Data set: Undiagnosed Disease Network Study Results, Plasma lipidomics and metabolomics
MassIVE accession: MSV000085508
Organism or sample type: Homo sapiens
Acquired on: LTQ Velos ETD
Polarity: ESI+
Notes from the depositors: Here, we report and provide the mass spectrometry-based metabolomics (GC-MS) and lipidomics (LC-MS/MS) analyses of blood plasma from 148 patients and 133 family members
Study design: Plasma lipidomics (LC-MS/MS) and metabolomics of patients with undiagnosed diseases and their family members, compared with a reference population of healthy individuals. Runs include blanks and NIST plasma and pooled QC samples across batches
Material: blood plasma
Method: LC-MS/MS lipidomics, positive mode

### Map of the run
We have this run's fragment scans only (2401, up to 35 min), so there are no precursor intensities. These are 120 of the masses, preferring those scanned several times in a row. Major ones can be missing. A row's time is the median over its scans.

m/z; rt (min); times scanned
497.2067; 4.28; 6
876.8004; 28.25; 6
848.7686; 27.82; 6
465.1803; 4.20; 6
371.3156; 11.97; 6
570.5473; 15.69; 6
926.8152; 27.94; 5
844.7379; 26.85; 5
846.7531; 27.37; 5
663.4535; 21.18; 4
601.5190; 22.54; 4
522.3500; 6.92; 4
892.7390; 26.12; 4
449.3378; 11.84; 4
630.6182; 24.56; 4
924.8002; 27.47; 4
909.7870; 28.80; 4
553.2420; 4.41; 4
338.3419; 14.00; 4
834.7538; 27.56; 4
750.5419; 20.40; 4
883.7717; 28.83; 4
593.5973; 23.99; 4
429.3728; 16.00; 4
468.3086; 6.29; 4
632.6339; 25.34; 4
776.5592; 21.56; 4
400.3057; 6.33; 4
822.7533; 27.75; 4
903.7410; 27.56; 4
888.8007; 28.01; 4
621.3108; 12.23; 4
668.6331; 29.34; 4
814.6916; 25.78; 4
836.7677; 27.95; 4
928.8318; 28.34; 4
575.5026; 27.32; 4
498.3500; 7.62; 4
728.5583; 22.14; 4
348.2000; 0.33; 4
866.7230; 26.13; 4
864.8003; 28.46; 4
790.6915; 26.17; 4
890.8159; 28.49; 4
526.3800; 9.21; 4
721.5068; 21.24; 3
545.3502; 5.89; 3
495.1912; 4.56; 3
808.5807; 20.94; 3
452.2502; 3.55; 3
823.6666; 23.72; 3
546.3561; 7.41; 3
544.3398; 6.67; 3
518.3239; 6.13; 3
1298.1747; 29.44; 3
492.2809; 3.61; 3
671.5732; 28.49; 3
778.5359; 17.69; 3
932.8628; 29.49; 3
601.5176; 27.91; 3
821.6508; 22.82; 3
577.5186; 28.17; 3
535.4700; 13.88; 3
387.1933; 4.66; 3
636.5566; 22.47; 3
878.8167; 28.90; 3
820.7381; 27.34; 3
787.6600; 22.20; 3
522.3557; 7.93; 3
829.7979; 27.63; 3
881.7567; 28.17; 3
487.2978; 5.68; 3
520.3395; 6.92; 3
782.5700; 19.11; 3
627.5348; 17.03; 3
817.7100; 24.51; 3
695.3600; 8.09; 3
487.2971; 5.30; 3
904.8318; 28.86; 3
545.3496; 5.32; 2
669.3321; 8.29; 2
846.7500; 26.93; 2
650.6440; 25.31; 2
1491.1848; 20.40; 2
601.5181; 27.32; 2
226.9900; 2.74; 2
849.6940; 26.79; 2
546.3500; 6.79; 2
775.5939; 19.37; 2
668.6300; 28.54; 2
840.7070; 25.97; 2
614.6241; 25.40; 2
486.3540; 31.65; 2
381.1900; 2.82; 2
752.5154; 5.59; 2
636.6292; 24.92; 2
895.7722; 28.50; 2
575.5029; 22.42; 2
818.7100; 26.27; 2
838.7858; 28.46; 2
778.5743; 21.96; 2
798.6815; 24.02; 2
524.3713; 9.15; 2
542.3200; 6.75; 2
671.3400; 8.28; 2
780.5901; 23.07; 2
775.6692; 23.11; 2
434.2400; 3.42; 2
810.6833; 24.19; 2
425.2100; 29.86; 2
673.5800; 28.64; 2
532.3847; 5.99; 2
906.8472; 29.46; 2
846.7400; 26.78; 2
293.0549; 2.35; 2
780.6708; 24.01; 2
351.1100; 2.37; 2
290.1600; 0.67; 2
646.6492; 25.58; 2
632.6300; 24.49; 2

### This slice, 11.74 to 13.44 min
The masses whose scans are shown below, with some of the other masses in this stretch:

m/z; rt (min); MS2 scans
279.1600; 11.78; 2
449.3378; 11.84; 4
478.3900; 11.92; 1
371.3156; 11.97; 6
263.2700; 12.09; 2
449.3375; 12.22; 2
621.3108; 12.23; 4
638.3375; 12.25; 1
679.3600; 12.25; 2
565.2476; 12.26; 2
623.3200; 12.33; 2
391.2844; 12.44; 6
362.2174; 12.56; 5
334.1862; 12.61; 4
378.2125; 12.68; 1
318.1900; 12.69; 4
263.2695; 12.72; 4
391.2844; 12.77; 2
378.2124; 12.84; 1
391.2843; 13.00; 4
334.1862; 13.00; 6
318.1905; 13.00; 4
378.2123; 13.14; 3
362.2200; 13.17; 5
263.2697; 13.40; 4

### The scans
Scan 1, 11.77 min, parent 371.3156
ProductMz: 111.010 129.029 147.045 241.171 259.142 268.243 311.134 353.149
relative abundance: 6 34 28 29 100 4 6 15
The ion is C22H43O4+. A better scan would help confirm this. Some main peaks are unassigned, so the spectrum may be mixed.

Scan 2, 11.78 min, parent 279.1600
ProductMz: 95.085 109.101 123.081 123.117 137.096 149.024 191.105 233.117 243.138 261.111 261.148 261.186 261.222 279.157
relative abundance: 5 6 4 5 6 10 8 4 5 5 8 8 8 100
Neutral losses: 2 H2O to 243.138. Fragment formulas: 261.148 C16H21O3+, 149.024 C8H5O3+. Best ion formula, uncertain: C16H23O4+. (p = 0.61)

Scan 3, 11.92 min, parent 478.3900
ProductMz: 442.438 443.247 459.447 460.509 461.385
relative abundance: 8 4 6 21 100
Best ion formula, uncertain: C29H52NO4+. A better scan would help confirm this. (p = 0.79)

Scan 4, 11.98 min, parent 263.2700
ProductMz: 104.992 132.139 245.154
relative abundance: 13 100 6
Best ion formula, uncertain: C14H35N2O2+. (p = 0.74)

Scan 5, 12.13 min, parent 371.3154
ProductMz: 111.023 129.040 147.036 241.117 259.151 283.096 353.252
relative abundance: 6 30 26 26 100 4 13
The ion is C22H43O4+. A better scan would help confirm this. Some main peaks are unassigned, so the spectrum may be mixed.

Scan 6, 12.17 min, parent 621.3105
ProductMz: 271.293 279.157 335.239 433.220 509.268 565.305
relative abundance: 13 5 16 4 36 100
The ion is C33H51O7P2+. A better scan would help confirm this. Some main peaks are unassigned, so the spectrum may be mixed.

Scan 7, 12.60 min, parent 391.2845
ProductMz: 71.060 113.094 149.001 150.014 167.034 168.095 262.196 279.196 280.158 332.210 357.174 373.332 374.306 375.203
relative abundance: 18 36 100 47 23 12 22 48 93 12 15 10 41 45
Best ion formula, uncertain: C24H39O4+. A better scan would help confirm this. Some main peaks are unassigned, so the spectrum may be mixed.

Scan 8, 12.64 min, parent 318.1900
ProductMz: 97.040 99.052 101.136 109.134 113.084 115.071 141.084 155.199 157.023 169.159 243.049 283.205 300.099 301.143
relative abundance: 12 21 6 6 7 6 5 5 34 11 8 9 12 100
The ion is C15H28NO6+. A better scan would help confirm this. Some main peaks are unassigned, so the spectrum may be mixed.

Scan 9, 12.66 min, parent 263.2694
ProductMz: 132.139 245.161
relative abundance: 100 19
Best ion formula, uncertain: C14H35N2O2+. A better scan would help confirm this. (p = 0.73)

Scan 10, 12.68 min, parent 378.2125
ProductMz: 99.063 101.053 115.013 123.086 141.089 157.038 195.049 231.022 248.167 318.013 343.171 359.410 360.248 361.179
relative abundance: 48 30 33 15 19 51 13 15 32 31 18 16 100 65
Best ion formula, uncertain: C17H32NO8+. A better scan would help confirm this.

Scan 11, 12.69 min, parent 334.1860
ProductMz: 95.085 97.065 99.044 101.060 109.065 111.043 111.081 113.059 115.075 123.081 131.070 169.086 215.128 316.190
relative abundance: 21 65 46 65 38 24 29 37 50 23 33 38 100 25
Best ion formula, uncertain: C15H28NO7+. The call may need more than this one scan. (p = 0.80)

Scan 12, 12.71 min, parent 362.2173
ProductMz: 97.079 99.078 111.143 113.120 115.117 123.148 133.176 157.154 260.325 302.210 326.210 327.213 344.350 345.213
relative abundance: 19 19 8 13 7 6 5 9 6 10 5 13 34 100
The ion is C17H32NO7+. A better scan would help confirm this.

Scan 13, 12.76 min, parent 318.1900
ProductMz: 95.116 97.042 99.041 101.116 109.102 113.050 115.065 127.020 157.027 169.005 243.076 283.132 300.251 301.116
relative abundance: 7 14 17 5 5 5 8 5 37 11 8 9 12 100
The ion is C15H28NO6+. A better scan would help confirm this. Some main peaks are unassigned, so the spectrum may be mixed.

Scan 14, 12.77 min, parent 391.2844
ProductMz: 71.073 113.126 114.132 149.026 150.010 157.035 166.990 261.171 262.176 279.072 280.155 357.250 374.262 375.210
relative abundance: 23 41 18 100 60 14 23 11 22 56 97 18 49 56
Best ion formula, uncertain: C24H39O4+. A better scan would help confirm this. Some main peaks are unassigned, so the spectrum may be mixed.

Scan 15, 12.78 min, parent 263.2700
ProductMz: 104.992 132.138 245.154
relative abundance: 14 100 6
Best ion formula, uncertain: C14H35N2O2+. (p = 0.74)

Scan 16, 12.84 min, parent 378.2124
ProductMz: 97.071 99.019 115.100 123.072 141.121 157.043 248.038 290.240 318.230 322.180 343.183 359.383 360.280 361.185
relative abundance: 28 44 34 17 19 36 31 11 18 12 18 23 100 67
Best ion formula, uncertain: C17H32NO8+. A better scan would help confirm this.

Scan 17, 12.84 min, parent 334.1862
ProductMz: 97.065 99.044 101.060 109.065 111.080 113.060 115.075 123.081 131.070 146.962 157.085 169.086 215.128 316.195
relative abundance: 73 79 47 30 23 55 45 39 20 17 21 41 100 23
Best ion formula, uncertain: C15H28NO7+. The call may need more than this one scan. (p = 0.79)

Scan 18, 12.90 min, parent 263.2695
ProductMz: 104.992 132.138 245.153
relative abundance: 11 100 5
Best ion formula, uncertain: C14H35N2O2+. (p = 0.74)

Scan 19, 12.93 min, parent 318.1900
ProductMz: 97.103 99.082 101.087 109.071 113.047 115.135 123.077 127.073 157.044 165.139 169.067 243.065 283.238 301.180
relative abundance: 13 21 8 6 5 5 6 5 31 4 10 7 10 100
The ion is C15H28NO6+. A better scan would help confirm this. Some main peaks are unassigned, so the spectrum may be mixed.

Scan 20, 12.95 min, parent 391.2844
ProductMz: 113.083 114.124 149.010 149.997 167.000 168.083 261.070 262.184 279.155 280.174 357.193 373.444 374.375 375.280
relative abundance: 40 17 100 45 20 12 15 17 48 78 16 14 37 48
Best ion formula, uncertain: C24H39O4+. A better scan would help confirm this. Some main peaks are unassigned, so the spectrum may be mixed.

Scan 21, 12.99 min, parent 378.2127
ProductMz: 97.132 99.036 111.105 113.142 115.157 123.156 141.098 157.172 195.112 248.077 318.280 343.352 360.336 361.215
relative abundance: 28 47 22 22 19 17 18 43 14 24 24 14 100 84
Best ion formula, uncertain: C17H32NO8+. A better scan would help confirm this.

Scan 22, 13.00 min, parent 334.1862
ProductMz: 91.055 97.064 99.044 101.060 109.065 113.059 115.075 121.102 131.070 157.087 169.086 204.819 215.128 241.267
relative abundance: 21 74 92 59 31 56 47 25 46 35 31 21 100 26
Ion C15H28NO7+, likely [M+NH4]+ of C15H24O7; structure open. A better scan would help confirm this. (p = 0.74)

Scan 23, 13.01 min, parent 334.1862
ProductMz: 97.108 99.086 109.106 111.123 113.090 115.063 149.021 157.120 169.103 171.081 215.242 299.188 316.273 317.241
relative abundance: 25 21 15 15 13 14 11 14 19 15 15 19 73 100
Best ion formula, uncertain: C15H28NO7+. A better scan would help confirm this.

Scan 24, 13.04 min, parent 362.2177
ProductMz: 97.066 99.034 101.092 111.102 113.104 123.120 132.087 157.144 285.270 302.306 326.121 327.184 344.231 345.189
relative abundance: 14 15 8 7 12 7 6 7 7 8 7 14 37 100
Ion C17H32NO7+, likely [M+NH4]+ of C17H28O7; structure open. A better scan would help confirm this. (p = 0.75)

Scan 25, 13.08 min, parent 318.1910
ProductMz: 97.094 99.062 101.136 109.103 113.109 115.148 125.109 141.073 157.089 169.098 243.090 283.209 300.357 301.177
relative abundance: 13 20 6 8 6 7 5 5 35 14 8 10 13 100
The ion is C15H28NO6+. A better scan would help confirm this. Some main peaks are unassigned, so the spectrum may be mixed.

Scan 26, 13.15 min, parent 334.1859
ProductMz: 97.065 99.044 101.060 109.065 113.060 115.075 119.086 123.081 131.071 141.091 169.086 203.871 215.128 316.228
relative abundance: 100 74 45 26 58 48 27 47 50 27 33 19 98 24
Ion C15H28NO7+, likely [M+NH4]+ of C15H24O7; structure open. A better scan would help confirm this. (p = 0.75)

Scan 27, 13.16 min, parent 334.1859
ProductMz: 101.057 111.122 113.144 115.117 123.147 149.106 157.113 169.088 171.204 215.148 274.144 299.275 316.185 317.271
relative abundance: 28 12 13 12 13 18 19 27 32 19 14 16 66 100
The ion is C15H28NO7+. A better scan would help confirm this.

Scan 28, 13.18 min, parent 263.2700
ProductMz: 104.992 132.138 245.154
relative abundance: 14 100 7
Best ion formula, uncertain: C14H35N2O2+. (p = 0.74)

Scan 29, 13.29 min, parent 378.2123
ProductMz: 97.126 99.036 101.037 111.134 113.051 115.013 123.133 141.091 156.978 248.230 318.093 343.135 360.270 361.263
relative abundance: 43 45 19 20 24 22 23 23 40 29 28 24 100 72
Best ion formula, uncertain: C17H32NO8+. A better scan would help confirm this.

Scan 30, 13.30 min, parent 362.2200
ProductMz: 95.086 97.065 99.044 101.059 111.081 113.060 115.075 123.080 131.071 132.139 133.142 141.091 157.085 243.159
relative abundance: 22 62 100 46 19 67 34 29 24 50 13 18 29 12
Low-mass fragments fit 132.139 C7H18NO+, 131.071 C6H11O3+, 123.080 C8H11O+, 113.060 C6H9O2+, 95.086 C7H11+.

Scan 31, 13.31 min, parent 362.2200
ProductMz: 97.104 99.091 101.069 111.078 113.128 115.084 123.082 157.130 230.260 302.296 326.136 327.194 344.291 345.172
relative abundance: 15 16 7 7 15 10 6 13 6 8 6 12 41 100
Low-mass fragments fit 99.091 C5H11N2+.

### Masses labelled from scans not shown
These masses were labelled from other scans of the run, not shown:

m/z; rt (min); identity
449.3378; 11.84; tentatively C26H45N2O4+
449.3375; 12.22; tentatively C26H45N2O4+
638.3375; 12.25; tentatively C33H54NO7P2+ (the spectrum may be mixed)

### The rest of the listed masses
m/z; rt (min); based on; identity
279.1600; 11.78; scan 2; tentatively C16H23O4+
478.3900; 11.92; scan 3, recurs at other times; tentatively C29H52NO4+ (perhaps background, or a peak's tail)
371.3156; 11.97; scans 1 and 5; probably C22H43O4+ (the spectrum may be mixed)
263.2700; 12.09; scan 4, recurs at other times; tentatively C14H35N2O2+ (perhaps background, or a peak's tail)
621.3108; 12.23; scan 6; probably C33H51O7P2+ (the spectrum may be mixed)
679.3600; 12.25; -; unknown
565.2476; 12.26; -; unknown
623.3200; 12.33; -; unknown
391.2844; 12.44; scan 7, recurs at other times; tentatively C24H39O4+ (the spectrum may be mixed) (perhaps background, or a peak's tail)
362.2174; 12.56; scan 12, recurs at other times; probably C17H32NO7+ (perhaps background, or a peak's tail)
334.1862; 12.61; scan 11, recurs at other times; tentatively C15H28NO7+ (perhaps background, or a peak's tail)
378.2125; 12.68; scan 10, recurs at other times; tentatively C17H32NO8+ (perhaps background, or a peak's tail)
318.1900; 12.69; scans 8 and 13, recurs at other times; probably C15H28NO6+ (the spectrum may be mixed) (perhaps background, or a peak's tail)
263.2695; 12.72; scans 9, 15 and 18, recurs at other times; tentatively C14H35N2O2+ (perhaps background, or a peak's tail)
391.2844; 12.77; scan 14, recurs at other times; tentatively C24H39O4+ (the spectrum may be mixed) (perhaps background, or a peak's tail)
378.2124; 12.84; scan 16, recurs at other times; tentatively C17H32NO8+ (perhaps background, or a peak's tail)
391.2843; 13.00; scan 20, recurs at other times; tentatively C24H39O4+ (the spectrum may be mixed) (perhaps background, or a peak's tail)
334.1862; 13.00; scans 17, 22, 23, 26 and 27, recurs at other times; probably C15H24O7 [M+NH4]+ (perhaps background, or a peak's tail)
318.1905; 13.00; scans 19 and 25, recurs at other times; probably C15H28NO6+ (the spectrum may be mixed) (perhaps background, or a peak's tail)
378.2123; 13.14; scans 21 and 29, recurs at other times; tentatively C17H32NO8+ (perhaps background, or a peak's tail)
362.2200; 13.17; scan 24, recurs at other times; probably C17H28O7 [M+NH4]+ (perhaps background, or a peak's tail)
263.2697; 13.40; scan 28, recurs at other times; tentatively C14H35N2O2+ (perhaps background, or a peak's tail)